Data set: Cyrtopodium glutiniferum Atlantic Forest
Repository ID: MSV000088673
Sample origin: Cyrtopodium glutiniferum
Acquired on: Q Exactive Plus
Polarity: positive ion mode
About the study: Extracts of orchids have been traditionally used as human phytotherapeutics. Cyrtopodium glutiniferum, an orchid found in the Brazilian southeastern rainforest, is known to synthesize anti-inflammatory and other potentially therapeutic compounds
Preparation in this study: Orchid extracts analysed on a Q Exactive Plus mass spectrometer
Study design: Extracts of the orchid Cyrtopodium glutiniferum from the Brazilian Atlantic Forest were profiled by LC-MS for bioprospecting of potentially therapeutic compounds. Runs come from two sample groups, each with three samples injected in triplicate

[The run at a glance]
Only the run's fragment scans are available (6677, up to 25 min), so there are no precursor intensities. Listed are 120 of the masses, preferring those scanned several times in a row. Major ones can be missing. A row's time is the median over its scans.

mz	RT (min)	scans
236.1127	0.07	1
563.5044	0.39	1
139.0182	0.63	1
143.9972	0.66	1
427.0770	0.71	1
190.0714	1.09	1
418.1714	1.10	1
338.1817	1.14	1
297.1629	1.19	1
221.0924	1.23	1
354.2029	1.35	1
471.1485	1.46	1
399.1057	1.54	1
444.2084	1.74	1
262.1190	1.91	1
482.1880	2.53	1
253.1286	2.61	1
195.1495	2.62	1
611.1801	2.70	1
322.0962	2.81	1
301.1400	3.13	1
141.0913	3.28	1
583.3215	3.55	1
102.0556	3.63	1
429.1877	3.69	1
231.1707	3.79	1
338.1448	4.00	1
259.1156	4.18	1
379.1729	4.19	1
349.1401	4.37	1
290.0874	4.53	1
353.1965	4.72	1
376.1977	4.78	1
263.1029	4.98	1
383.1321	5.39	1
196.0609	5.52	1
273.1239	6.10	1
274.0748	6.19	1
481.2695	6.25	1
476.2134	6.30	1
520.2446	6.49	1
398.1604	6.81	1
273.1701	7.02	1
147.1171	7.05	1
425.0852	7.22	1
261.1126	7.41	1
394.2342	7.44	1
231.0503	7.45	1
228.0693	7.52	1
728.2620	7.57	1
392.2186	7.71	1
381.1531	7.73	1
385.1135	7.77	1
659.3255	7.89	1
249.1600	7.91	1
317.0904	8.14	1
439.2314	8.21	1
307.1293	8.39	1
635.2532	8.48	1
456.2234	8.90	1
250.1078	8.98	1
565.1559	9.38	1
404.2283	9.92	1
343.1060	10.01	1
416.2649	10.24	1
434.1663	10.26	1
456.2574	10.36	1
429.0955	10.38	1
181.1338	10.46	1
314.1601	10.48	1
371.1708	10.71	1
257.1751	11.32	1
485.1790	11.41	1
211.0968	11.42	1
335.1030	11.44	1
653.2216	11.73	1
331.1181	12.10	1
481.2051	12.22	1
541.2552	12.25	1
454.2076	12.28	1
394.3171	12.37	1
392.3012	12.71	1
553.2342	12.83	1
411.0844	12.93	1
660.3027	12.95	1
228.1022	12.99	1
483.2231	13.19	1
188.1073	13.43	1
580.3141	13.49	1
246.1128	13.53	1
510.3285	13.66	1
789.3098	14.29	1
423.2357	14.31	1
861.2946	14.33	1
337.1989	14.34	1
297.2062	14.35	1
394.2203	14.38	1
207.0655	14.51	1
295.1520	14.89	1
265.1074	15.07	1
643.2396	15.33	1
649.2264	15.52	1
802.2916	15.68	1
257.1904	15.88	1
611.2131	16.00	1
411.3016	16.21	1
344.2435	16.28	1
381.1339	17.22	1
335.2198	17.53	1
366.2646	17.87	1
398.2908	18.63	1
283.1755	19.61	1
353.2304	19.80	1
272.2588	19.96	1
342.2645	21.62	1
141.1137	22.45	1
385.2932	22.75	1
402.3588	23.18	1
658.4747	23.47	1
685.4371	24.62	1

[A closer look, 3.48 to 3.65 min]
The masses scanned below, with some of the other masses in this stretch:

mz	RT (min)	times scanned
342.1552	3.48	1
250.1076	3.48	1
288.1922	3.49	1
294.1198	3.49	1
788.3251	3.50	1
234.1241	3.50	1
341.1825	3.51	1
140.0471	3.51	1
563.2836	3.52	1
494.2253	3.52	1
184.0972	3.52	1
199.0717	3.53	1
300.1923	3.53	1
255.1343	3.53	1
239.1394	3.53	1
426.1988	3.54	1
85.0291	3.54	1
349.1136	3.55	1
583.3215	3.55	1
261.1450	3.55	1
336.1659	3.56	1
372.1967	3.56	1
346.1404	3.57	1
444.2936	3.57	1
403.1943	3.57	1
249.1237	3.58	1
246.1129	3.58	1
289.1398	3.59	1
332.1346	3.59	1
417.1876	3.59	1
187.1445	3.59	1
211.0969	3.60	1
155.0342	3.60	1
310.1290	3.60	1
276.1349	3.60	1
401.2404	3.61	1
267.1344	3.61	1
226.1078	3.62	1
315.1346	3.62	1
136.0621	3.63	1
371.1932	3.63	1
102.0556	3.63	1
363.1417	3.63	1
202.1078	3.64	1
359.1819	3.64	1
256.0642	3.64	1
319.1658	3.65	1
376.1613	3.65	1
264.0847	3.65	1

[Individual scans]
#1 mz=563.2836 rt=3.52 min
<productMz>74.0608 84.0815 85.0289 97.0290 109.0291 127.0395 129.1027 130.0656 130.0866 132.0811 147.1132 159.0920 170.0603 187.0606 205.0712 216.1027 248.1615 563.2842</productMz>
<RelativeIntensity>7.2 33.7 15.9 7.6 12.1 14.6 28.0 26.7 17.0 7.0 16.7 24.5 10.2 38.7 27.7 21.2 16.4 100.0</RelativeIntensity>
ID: By mass alone: 147.1132 C6H15N2O2+, 132.0811 C9H10N+, 130.0866 C6H12NO2+, 130.0656 C9H8N+, 129.1027 C6H13N2O+, 127.0395 C6H7O3+, 109.0291 C6H5O2+, 97.0290 C5H5O2+, 85.0289 C4H5O2+, 84.0815 C5H10N+, 74.0608 C3H8NO+. Often a marker: 130.0656 (indole methylene), 84.0815 (lysine or pipecolate immonium); isomers are possible. Formula candidates: C26H39N6O8+, score 0.21.

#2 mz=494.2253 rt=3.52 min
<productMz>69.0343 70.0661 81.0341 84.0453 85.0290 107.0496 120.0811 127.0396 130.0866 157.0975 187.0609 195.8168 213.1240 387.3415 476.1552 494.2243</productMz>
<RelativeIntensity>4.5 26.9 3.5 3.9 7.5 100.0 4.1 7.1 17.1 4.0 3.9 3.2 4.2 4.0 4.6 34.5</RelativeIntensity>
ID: Ion formula probably C21H36NO12+.
Annotated peaks: 494.2243 precursor; 127.0396 C6H7O3+; 107.0496 C7H7O+; 85.0290 C4H5O2+; 69.0343 C4H5O+

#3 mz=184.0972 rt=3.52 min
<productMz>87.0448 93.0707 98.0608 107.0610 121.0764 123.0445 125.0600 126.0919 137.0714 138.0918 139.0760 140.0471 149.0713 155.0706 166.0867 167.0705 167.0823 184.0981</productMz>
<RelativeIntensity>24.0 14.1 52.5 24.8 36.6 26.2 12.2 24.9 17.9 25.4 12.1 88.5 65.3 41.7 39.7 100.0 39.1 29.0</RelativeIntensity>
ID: Composition C9H14NO3+; not identified further.
Annotated peaks: 184.0981 precursor; 167.0705 C9H11O3+ loss of NH3; 166.0867 C9H12NO2+ loss of H2O; 155.0706 C8H11O3+ loss of CH3N; 140.0471 C7H8O3+•; 139.0760 C8H11O2+ loss of CH3NO; 138.0918 C8H12NO+ loss of CH2O2; 126.0919 C7H12NO+ loss of C2H2O2; 125.0600 C7H9O2+ loss of C2H5NO; 123.0445 C7H7O2+ loss of C2H7NO; 98.0608 C5H8NO+ loss of C4H6O2; 93.0707 C7H9+ loss of C2H5NO3; 87.0448 C4H7O2+ loss of C5H7NO

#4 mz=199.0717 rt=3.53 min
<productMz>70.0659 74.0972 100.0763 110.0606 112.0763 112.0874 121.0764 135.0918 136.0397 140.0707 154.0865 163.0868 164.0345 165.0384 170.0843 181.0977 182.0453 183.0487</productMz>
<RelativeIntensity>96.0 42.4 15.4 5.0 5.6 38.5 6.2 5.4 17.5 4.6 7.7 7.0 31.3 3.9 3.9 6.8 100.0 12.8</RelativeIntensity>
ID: Composition C8H11N2O4+; not identified further.
Annotated peaks: 182.0453 C8H8NO4+ loss of NH3; 164.0345 C8H6NO3+ loss of H2O + NH3; 140.0707 C7H10NO2+ loss of CHNO2; 136.0397 C7H6NO2+ loss of CH5NO2; 121.0764 C7H9N2+ loss of CH2O4; 112.0763 C6H10NO+ loss of C2HNO3; 110.0606 C6H8NO+ loss of C2H3NO3; 100.0763 C5H10NO+ loss of C3HNO3; 70.0659 C4H8N+

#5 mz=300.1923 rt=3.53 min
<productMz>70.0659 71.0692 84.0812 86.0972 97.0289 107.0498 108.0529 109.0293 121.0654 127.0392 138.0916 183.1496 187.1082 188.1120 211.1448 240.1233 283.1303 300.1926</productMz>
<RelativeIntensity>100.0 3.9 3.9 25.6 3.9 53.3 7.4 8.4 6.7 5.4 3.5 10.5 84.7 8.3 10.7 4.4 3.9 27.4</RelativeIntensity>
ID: Ion C14H26N3O4+, likely [M+H]+ of C14H25N3O4; structure open.
Annotated peaks: 300.1926 precursor; 211.1448 C11H19N2O2+ loss of C3H7NO2; 187.1082 C8H15N2O3+; 183.1496 C10H19N2O+; 127.0392 C6H7O3+; 121.0654 C8H9O+; 109.0293 C6H5O2+; 107.0498 C7H7O+; 86.0972 C5H12N+; 70.0659 C4H8N+

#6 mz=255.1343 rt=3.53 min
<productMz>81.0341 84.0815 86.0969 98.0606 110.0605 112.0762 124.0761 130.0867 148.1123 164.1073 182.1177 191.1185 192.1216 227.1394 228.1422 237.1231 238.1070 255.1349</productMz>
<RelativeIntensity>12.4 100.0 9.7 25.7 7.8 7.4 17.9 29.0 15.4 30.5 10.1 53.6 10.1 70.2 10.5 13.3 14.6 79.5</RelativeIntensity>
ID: Composition C12H19N2O4+; not identified further. Class: Carboxylic acids and derivatives.
Annotated peaks: 255.1349 precursor; 227.1394 C11H19N2O3+ loss of CO; 191.1185 C11H15N2O+ loss of CH2O2 + H2O; 182.1177 C10H16NO2+ loss of C2H3NO2; 164.1073 C10H14NO+ loss of C2H5NO3; 148.1123 C10H14N+; 130.0867 C6H12NO2+; 124.0761 C7H10NO+; 112.0762 C6H10NO+; 110.0605 C6H8NO+; 98.0606 C5H8NO+; 86.0969 C5H12N+; 84.0815 C5H10N+; 81.0341 C5H5O+

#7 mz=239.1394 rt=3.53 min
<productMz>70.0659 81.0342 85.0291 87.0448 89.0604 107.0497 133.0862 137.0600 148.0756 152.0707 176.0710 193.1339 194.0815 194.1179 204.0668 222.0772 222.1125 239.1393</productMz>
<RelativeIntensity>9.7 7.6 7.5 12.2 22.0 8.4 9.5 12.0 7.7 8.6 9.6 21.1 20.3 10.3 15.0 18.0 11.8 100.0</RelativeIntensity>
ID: Mass differences fit NH3 to 222.1125, CH3NO to 194.1179, C2H7N to 194.0815, CH2O2 to 193.1339. By mass alone: 133.0862 C6H13O3+, 107.0497 C7H7O+, 89.0604 C4H9O2+, 87.0448 C4H7O2+, 85.0291 C4H5O2+, 81.0342 C5H5O+, 70.0659 C4H8N+. Often a marker: 133.0862 (polyethylene glycol unit), 89.0604 (polyethylene glycol unit), 70.0659 (proline immonium); isomers are possible.

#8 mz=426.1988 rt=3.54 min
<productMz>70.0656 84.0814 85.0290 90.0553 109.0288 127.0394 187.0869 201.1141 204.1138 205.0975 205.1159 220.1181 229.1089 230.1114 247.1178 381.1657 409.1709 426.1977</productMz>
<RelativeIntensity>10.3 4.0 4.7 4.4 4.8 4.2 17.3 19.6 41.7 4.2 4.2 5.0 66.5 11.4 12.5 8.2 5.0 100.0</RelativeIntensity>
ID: By mass alone: 127.0394 C6H7O3+, 109.0288 C6H5O2+, 90.0553 C3H8NO2+, 85.0290 C4H5O2+, 84.0814 C5H10N+, 70.0656 C4H8N+. Often a marker: 70.0656 (proline immonium); isomers are possible.

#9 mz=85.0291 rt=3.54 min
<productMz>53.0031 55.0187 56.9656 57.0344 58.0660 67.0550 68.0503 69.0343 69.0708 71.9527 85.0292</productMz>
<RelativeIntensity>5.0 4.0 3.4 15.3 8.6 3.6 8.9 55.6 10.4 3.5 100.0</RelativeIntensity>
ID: Ion formula probably C4H5O2+.

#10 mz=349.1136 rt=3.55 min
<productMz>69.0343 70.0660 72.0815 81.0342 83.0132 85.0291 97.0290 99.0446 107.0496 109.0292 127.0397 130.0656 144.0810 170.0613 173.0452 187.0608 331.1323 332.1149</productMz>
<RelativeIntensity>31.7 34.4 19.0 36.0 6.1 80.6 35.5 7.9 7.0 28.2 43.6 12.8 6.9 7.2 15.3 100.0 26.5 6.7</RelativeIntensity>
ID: Mass differences fit C6H10O5 to 187.0608. By mass alone: 173.0452 C7H9O5+, 130.0656 C9H8N+, 127.0397 C6H7O3+, 109.0292 C6H5O2+, 107.0496 C7H7O+, 99.0446 C5H7O2+, 97.0290 C5H5O2+, 85.0291 C4H5O2+, 83.0132 C4H3O2+, 81.0342 C5H5O+, 72.0815 C4H10N+, 70.0660 C4H8N+, 69.0343 C4H5O+. Often a marker: 70.0660 (proline immonium); isomers are possible.

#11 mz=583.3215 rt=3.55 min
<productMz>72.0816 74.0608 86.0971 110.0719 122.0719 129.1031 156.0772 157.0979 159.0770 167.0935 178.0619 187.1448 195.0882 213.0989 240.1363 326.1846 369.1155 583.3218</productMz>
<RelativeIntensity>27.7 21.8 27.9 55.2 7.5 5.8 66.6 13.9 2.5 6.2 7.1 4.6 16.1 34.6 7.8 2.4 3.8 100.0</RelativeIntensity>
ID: By mass alone: 167.0935 C7H11N4O+, 157.0979 C7H13N2O2+, 156.0772 C6H10N3O2+, 129.1031 C6H13N2O+, 122.0719 C6H8N3+, 110.0719 C5H8N3+, 86.0971 C5H12N+, 74.0608 C3H8NO+, 72.0816 C4H10N+. Often a marker: 110.0719 (histidine immonium), 86.0971 (leucine or isoleucine immonium); isomers are possible. Formula candidates: C25H43N8O8+, score 0.11.

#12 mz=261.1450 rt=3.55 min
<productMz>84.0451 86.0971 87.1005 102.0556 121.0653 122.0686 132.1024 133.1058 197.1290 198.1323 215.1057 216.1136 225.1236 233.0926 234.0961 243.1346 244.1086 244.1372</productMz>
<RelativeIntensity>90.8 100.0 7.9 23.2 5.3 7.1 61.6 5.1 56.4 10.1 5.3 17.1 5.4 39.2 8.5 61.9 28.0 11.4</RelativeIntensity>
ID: Ion C11H21N2O5+, likely [M+H]+ of C11H20N2O5; structure open. Class: Carboxylic acids and derivatives.
Annotated peaks: 243.1346 C11H19N2O4+ loss of H2O; 197.1290 C10H17N2O2+ loss of CH2O2 + H2O; 132.1024 C6H14NO2+; 121.0653 C8H9O+; 102.0556 C4H8NO2+; 86.0971 C5H12N+; 84.0451 C4H6NO+
Ranked candidates for C11H20N2O5 [M+H]+: glutamylisoleucine, CCC(C)C(NC(=O)C(N)CCC(=O)O)C(=O)O: 0.40; Glu-Leu, CC(C)CC(NC(=O)C(N)CCC(=O)O)C(=O)O: 0.03; gamma-Glu-Ile, CCC(C)C(NC(=O)CCC(N)C(=O)O)C(=O)O: 0.03; something else: 0.54

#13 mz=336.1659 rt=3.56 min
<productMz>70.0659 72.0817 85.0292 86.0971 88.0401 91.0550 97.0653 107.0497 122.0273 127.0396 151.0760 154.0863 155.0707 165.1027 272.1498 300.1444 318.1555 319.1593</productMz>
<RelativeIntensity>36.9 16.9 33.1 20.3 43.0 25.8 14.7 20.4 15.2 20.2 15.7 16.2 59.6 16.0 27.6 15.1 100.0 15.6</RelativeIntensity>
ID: Ion C14H26NO8+, likely [M+H]+ of C14H25NO8; structure open.
Annotated peaks: 318.1555 C14H24NO7+ loss of H2O; 272.1498 C13H22NO5+ loss of CH2O2 + H2O; 155.0707 C8H11O3+; 154.0863 C8H12NO2+; 151.0760 C9H11O2+; 127.0396 C6H7O3+; 107.0497 C7H7O+; 97.0653 C6H9O+; 91.0550 C7H7+; 88.0401 C3H6NO2+; 86.0971 C5H12N+; 85.0292 C4H5O2+; 72.0817 C4H10N+; 70.0659 C4H8N+

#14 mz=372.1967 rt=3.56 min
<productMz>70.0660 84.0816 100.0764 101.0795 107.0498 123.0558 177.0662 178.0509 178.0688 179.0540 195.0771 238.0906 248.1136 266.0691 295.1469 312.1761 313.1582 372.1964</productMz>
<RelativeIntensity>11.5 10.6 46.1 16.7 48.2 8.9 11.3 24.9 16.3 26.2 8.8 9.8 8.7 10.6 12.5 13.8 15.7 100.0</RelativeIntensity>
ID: Mass differences fit C2H4O2 to 312.1761. By mass alone: 123.0558 C6H7N2O+, 107.0498 C7H7O+, 100.0764 C5H10NO+, 84.0816 C5H10N+, 70.0660 C4H8N+. Often a marker: 84.0816 (lysine or pipecolate immonium), 70.0660 (proline immonium); isomers are possible. Formula candidates: C17H30N3O4S+, score 0.36.

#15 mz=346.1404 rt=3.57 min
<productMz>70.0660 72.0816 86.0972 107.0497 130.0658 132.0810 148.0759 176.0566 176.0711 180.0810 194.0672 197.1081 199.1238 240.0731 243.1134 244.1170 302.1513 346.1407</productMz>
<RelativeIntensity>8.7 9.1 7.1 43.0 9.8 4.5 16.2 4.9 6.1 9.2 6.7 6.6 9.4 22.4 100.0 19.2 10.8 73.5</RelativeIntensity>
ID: Mass differences fit CO2 to 302.1513. Formula candidates: C17H20N3O5+, score 0.61. Top candidate: [M+H]+ of C17H19N3O5. If C17H20N3O5+: fragments: 302.1513 C16H20N3O3+, 243.1134 C14H15N2O2+, 199.1238 C13H15N2+, 197.1081 C13H13N2+, 180.0810 C13H10N+, 176.0711 C10H10NO2+, 176.0566 C6H10NO5+, 148.0759 C9H10NO+, 132.0810 C9H10N+, 130.0658 C9H8N+, 107.0497 C7H7O+, 86.0972 C5H12N+, 72.0816 C4H10N+, 70.0660 C4H8N+.

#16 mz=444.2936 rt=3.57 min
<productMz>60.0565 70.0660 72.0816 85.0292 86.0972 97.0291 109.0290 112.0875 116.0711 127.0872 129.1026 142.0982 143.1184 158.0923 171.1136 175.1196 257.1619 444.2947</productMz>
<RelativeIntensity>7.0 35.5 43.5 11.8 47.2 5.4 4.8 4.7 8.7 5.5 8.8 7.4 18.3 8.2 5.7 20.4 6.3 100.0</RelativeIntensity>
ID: Ion formula probably C19H38N7O5+.
Annotated peaks: 444.2947 precursor; 257.1619 C11H21N4O3+; 175.1196 C6H15N4O2+; 171.1136 C8H15N2O2+; 143.1184 C7H15N2O+; 142.0982 C6H12N3O+; 129.1026 C6H13N2O+; 127.0872 C6H11N2O+; 116.0711 C5H10NO2+; 112.0875 C5H10N3+; 109.0290 C6H5O2+; 97.0291 C5H5O2+; 86.0972 C5H12N+; 85.0292 C4H5O2+; 72.0816 C4H10N+; 70.0660 C4H8N+

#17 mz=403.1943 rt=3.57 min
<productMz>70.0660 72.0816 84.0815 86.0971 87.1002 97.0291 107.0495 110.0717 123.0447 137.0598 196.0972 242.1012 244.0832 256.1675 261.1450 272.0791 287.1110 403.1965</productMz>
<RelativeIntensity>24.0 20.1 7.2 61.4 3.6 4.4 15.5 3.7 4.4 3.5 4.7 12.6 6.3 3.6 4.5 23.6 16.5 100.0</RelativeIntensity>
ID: By mass alone: 123.0447 C7H7O2+, 110.0717 C5H8N3+, 107.0495 C7H7O+, 97.0291 C5H5O2+, 86.0971 C5H12N+, 84.0815 C5H10N+, 72.0816 C4H10N+, 70.0660 C4H8N+. Often a marker: 86.0971 (leucine or isoleucine immonium), 70.0660 (proline immonium); isomers are possible.

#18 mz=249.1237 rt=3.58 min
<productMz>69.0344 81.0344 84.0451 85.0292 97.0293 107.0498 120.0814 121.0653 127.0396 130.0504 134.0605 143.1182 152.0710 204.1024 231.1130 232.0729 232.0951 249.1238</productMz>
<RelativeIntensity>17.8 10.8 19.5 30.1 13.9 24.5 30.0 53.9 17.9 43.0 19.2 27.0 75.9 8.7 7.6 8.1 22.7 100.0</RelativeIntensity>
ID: Ion formula probably C13H17N2O3+.
Annotated peaks: 249.1238 precursor; 204.1024 C12H14NO2+ loss of CH3NO; 152.0710 C8H10NO2+ loss of C5H7NO; 134.0605 C8H8NO+; 130.0504 C5H8NO3+; 127.0396 C6H7O3+; 121.0653 C8H9O+; 120.0814 C8H10N+; 107.0498 C7H7O+; 97.0293 C5H5O2+; 85.0292 C4H5O2+; 84.0451 C4H6NO+; 81.0344 C5H5O+; 69.0344 C4H5O+

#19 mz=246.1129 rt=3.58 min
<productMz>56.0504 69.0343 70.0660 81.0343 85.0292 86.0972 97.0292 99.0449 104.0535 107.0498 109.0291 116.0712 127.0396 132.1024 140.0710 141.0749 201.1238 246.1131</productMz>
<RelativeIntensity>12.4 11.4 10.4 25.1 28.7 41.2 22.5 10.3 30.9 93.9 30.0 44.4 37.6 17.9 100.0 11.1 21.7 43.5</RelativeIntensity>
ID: Composition C14H16NO3+; not identified further.
Annotated peaks: 246.1131 precursor; 140.0710 C7H10NO2+; 127.0396 C6H7O3+; 116.0712 C5H10NO2+; 109.0291 C6H5O2+; 107.0498 C7H7O+; 99.0449 C5H7O2+; 97.0292 C5H5O2+; 85.0292 C4H5O2+; 81.0343 C5H5O+; 70.0660 C4H8N+; 69.0343 C4H5O+; 56.0504 C3H6N+

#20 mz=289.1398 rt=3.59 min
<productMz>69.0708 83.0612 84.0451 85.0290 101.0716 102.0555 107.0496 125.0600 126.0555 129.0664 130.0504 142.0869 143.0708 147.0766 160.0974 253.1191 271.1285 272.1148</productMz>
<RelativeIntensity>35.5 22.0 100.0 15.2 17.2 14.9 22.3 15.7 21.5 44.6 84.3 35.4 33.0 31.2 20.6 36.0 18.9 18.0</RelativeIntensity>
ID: Ion C12H21N2O6+, likely [M+H]+ of C12H20N2O6; structure open. Class: Carboxylic acids and derivatives.
Annotated peaks: 272.1148 C12H18NO6+ loss of NH3; 253.1191 C12H17N2O4+ loss of 2 H2O; 160.0974 C7H14NO3+; 147.0766 C5H11N2O3+; 143.0708 C7H11O3+; 142.0869 C7H12NO2+; 130.0504 C5H8NO3+; 129.0664 C5H9N2O2+; 126.0555 C6H8NO2+; 125.0600 C7H9O2+; 107.0496 C7H7O+; 102.0555 C4H8NO2+; 101.0716 C4H9N2O+; 85.0290 C4H5O2+; 84.0451 C4H6NO+; 83.0612 C4H7N2+; 69.0708 C5H9+
Ranked candidates for C12H20N2O6 [M+H]+: 7-[(4-amino-1-carboxy-4-oxobutyl)amino]-7-oxoheptanoic acid, NC(=O)CCC(NC(=O)CCCCCC(=O)O)C(=O)O (in silico): 0.12; something else: 0.88

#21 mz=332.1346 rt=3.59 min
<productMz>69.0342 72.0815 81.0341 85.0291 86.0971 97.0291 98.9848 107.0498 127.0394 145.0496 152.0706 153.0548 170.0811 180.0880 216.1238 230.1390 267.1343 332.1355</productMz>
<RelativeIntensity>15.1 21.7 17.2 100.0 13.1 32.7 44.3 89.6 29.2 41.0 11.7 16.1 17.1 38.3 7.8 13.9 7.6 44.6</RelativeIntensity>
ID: Composition C14H22NO8+; not identified further. Class: Organooxygen compounds.
Annotated peaks: 332.1355 precursor; 230.1390 C11H20NO4+; 216.1238 C10H18NO4+; 180.0880 C6H14NO5+; 170.0811 C8H12NO3+; 153.0548 C8H9O3+; 152.0706 C8H10NO2+; 145.0496 C6H9O4+; 127.0394 C6H7O3+; 107.0498 C7H7O+; 97.0291 C5H5O2+; 85.0291 C4H5O2+; 81.0341 C5H5O+; 69.0342 C4H5O+

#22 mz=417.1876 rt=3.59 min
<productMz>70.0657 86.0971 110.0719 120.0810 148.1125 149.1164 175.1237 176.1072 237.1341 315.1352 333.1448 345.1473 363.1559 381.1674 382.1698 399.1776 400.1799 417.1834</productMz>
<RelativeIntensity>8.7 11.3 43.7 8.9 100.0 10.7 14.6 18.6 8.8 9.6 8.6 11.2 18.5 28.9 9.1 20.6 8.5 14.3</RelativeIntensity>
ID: Ion formula probably C18H29N2O9+. This ion alone may not settle the call.
Annotated peaks: 399.1776 C18H27N2O8+ loss of H2O; 381.1674 C18H25N2O7+ loss of 2 H2O; 363.1559 C18H23N2O6+ loss of 3 H2O; 345.1473 C18H21N2O5+; 315.1352 C17H19N2O4+; 237.1341 C10H21O6+; 176.1072 C11H14NO+; 175.1237 C11H15N2+; 148.1125 C10H14N+; 120.0810 C8H10N+; 86.0971 C5H12N+; 70.0657 C4H8N+

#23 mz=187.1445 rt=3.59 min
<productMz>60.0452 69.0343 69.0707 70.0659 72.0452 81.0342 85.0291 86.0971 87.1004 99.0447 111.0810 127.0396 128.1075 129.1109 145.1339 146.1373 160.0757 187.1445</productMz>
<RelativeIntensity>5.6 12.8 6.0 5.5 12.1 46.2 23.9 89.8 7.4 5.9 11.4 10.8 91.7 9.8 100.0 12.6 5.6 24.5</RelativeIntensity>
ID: Ion C9H19N2O2+, likely [M+H]+ of C9H18N2O2; structure open. Class: Carboxylic acids and derivatives.
Annotated peaks: 187.1445 precursor; 145.1339 C7H17N2O+ loss of C2H2O; 128.1075 C7H14NO+ loss of C2H5NO; 111.0810 C7H11O+ loss of C2H8N2O; 99.0447 C5H7O2+ loss of C4H12N2; 86.0971 C5H12N+; 85.0291 C4H5O2+; 81.0342 C5H5O+; 72.0452 C3H6NO+; 70.0659 C4H8N+; 69.0707 C5H9+; 69.0343 C4H5O+; 60.0452 C2H6NO+

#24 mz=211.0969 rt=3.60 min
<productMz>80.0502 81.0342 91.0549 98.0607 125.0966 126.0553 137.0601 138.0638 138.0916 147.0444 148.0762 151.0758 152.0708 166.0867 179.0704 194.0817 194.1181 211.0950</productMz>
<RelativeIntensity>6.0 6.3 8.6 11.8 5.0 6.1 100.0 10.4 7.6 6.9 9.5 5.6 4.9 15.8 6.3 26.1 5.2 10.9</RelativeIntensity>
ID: Ion C11H15O4+, likely [M+H]+ of C11H14O4; structure open.
Annotated peaks: 179.0704 C10H11O3+ loss of CH4O; 151.0758 C9H11O2+ loss of C2H4O2; 147.0444 C9H7O2+; 137.0601 C8H9O2+ loss of C3H6O2; 125.0966 C8H13O+ loss of C3H2O3; 91.0549 C7H7+; 81.0342 C5H5O+
Ranked candidates for C11H14O4 [M+H]+: COC(=O)CCc1ccc(O)c(OC)c1: 0.14; something else: 0.86

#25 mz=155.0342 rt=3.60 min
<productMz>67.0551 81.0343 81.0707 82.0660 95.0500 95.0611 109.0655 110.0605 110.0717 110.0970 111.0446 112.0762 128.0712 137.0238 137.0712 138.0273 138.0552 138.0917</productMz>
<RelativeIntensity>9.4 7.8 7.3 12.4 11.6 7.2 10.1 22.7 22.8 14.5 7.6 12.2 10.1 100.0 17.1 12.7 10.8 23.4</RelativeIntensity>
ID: Ion C7H7O4+, likely [M+H]+ of C7H6O4; structure open. Some main peaks are unassigned, so the spectrum may be mixed.

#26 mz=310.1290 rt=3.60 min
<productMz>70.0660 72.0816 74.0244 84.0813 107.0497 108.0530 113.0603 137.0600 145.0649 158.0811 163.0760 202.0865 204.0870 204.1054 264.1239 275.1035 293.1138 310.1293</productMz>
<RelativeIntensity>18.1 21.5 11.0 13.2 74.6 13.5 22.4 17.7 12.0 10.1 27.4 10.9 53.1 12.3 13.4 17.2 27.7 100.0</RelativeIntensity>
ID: Ion C15H20NO6+, likely [M+H]+ of C15H19NO6; structure open. Class: Carboxylic acids and derivatives.
Annotated peaks: 310.1293 precursor; 264.1239 C14H18NO4+ loss of CH2O2; 204.0870 C8H14NO5+; 202.0865 C12H12NO2+; 163.0760 C10H11O2+; 158.0811 C7H12NO3+; 145.0649 C10H9O+; 137.0600 C8H9O2+; 113.0603 C6H9O2+; 107.0497 C7H7O+; 84.0813 C5H10N+; 74.0244 C2H4NO2+; 72.0816 C4H10N+; 70.0660 C4H8N+

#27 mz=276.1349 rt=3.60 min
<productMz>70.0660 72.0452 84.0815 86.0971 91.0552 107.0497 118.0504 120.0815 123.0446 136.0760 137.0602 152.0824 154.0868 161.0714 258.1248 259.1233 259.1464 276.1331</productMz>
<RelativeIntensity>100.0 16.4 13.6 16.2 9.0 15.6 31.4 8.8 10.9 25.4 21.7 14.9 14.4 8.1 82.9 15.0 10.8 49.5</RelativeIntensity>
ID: Ion formula probably C14H18N3O3+.
Annotated peaks: 276.1331 precursor; 258.1248 C14H16N3O2+ loss of H2O; 161.0714 C9H9N2O+; 154.0868 C8H12NO2+; 152.0824 C7H10N3O+; 137.0602 C8H9O2+; 136.0760 C8H10NO+; 123.0446 C7H7O2+; 120.0815 C8H10N+; 118.0504 C4H8NO3+; 107.0497 C7H7O+; 91.0552 C7H7+; 86.0971 C5H12N+; 84.0815 C5H10N+; 72.0452 C3H6NO+; 70.0660 C4H8N+

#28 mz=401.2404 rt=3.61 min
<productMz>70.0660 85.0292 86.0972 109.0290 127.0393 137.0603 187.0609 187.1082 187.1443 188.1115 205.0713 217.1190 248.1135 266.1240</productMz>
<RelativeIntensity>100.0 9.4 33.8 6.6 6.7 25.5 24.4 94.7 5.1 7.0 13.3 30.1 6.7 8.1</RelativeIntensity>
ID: Ion C18H33N4O6+, likely [M+H]+ of C18H32N4O6; structure open. Class: Polypeptides.
Annotated peaks: 248.1135 C10H18NO6+; 217.1190 C9H17N2O4+; 205.0713 C8H13O6+; 187.1443 C9H19N2O2+; 187.1082 C8H15N2O3+; 187.0609 C8H11O5+; 137.0603 C8H9O2+; 127.0393 C6H7O3+; 109.0290 C6H5O2+; 86.0972 C5H12N+; 85.0292 C4H5O2+; 70.0660 C4H8N+

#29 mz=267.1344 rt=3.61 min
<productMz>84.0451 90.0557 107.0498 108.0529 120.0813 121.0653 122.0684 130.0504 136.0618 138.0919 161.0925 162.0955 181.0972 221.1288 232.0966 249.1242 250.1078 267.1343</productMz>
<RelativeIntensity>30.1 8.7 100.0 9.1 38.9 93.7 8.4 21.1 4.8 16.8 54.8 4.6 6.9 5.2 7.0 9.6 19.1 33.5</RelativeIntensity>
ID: Ion C13H19N2O4+, likely [M+H]+ of C13H18N2O4; structure open. Class: Carboxylic acids and derivatives.
Annotated peaks: 267.1343 precursor; 250.1078 C13H16NO4+ loss of NH3; 249.1242 C13H17N2O3+ loss of H2O; 221.1288 C12H17N2O2+ loss of CH2O2; 181.0972 C9H13N2O2+ loss of C4H6O2; 161.0925 C6H13N2O3+; 138.0919 C8H12NO+; 136.0618 C4H10NO4+; 130.0504 C5H8NO3+; 121.0653 C8H9O+; 120.0813 C8H10N+; 107.0498 C7H7O+; 90.0557 C3H8NO2+; 84.0451 C4H6NO+

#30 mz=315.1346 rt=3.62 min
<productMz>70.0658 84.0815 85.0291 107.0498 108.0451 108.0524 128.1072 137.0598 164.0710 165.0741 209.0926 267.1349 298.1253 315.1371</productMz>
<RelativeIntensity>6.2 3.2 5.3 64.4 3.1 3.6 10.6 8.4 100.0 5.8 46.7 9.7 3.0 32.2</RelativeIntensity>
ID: Ion C17H19N2O4+, likely [M+H]+ of C17H18N2O4; structure open.
Annotated peaks: 315.1371 precursor; 209.0926 C10H13N2O3+; 164.0710 C9H10NO2+; 137.0598 C8H9O2+; 128.1072 C7H14NO+; 107.0498 C7H7O+; 85.0291 C4H5O2+; 70.0658 C4H8N+

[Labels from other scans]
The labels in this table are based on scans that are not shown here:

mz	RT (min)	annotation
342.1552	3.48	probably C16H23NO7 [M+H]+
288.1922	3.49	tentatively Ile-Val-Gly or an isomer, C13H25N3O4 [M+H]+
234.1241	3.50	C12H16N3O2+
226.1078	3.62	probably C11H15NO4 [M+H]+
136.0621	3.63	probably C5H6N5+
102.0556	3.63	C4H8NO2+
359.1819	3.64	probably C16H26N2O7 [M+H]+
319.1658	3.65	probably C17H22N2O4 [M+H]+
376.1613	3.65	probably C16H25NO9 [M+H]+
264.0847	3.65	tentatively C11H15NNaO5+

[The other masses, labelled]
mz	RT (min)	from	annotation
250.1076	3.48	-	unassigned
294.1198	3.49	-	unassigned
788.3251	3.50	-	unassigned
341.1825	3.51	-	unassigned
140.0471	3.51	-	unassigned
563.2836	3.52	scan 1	unassigned
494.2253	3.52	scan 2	tentatively C21H36NO12+
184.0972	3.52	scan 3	C9H14NO3+
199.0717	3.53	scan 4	C8H11N2O4+
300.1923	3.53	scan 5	probably C14H25N3O4 [M+H]+
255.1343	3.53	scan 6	C12H19N2O4+
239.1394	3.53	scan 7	unassigned
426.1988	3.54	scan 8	unassigned
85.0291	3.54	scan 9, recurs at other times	tentatively C4H5O2+ (perhaps background, or a peak's tail)
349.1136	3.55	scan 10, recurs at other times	unassigned (perhaps background, or a peak's tail)
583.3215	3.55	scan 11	unassigned
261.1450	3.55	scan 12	probably C11H20N2O5 [M+H]+
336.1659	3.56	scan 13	probably C14H25NO8 [M+H]+
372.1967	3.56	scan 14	unassigned
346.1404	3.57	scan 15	unassigned
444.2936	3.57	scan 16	tentatively C19H38N7O5+
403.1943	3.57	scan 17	unassigned
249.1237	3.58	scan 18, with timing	probably [M+H-H2O]+ of the molecule that gives 267.1344 (C13H18N2O4)
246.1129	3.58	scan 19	C14H16NO3+
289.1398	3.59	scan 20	probably C12H20N2O6 [M+H]+
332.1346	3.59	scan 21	C14H22NO8+
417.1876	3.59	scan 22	tentatively C18H29N2O9+
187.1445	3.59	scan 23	probably C9H18N2O2 [M+H]+
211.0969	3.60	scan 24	probably C11H14O4 [M+H]+
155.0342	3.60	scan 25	probably C7H6O4 [M+H]+ (the spectrum may be mixed)
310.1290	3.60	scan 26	probably C15H19NO6 [M+H]+
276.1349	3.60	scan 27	tentatively C14H18N3O3+
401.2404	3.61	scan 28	probably C18H32N4O6 [M+H]+
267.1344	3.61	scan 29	probably C13H18N2O4 [M+H]+
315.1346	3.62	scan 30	probably C17H18N2O4 [M+H]+
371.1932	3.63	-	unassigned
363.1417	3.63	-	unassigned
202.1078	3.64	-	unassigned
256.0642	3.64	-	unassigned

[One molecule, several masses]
- At 3.61 min, 2 masses probably come from one molecule, C13H18N2O4: 267.1344 [M+H]+ and 249.1237 [M+H-H2O]+.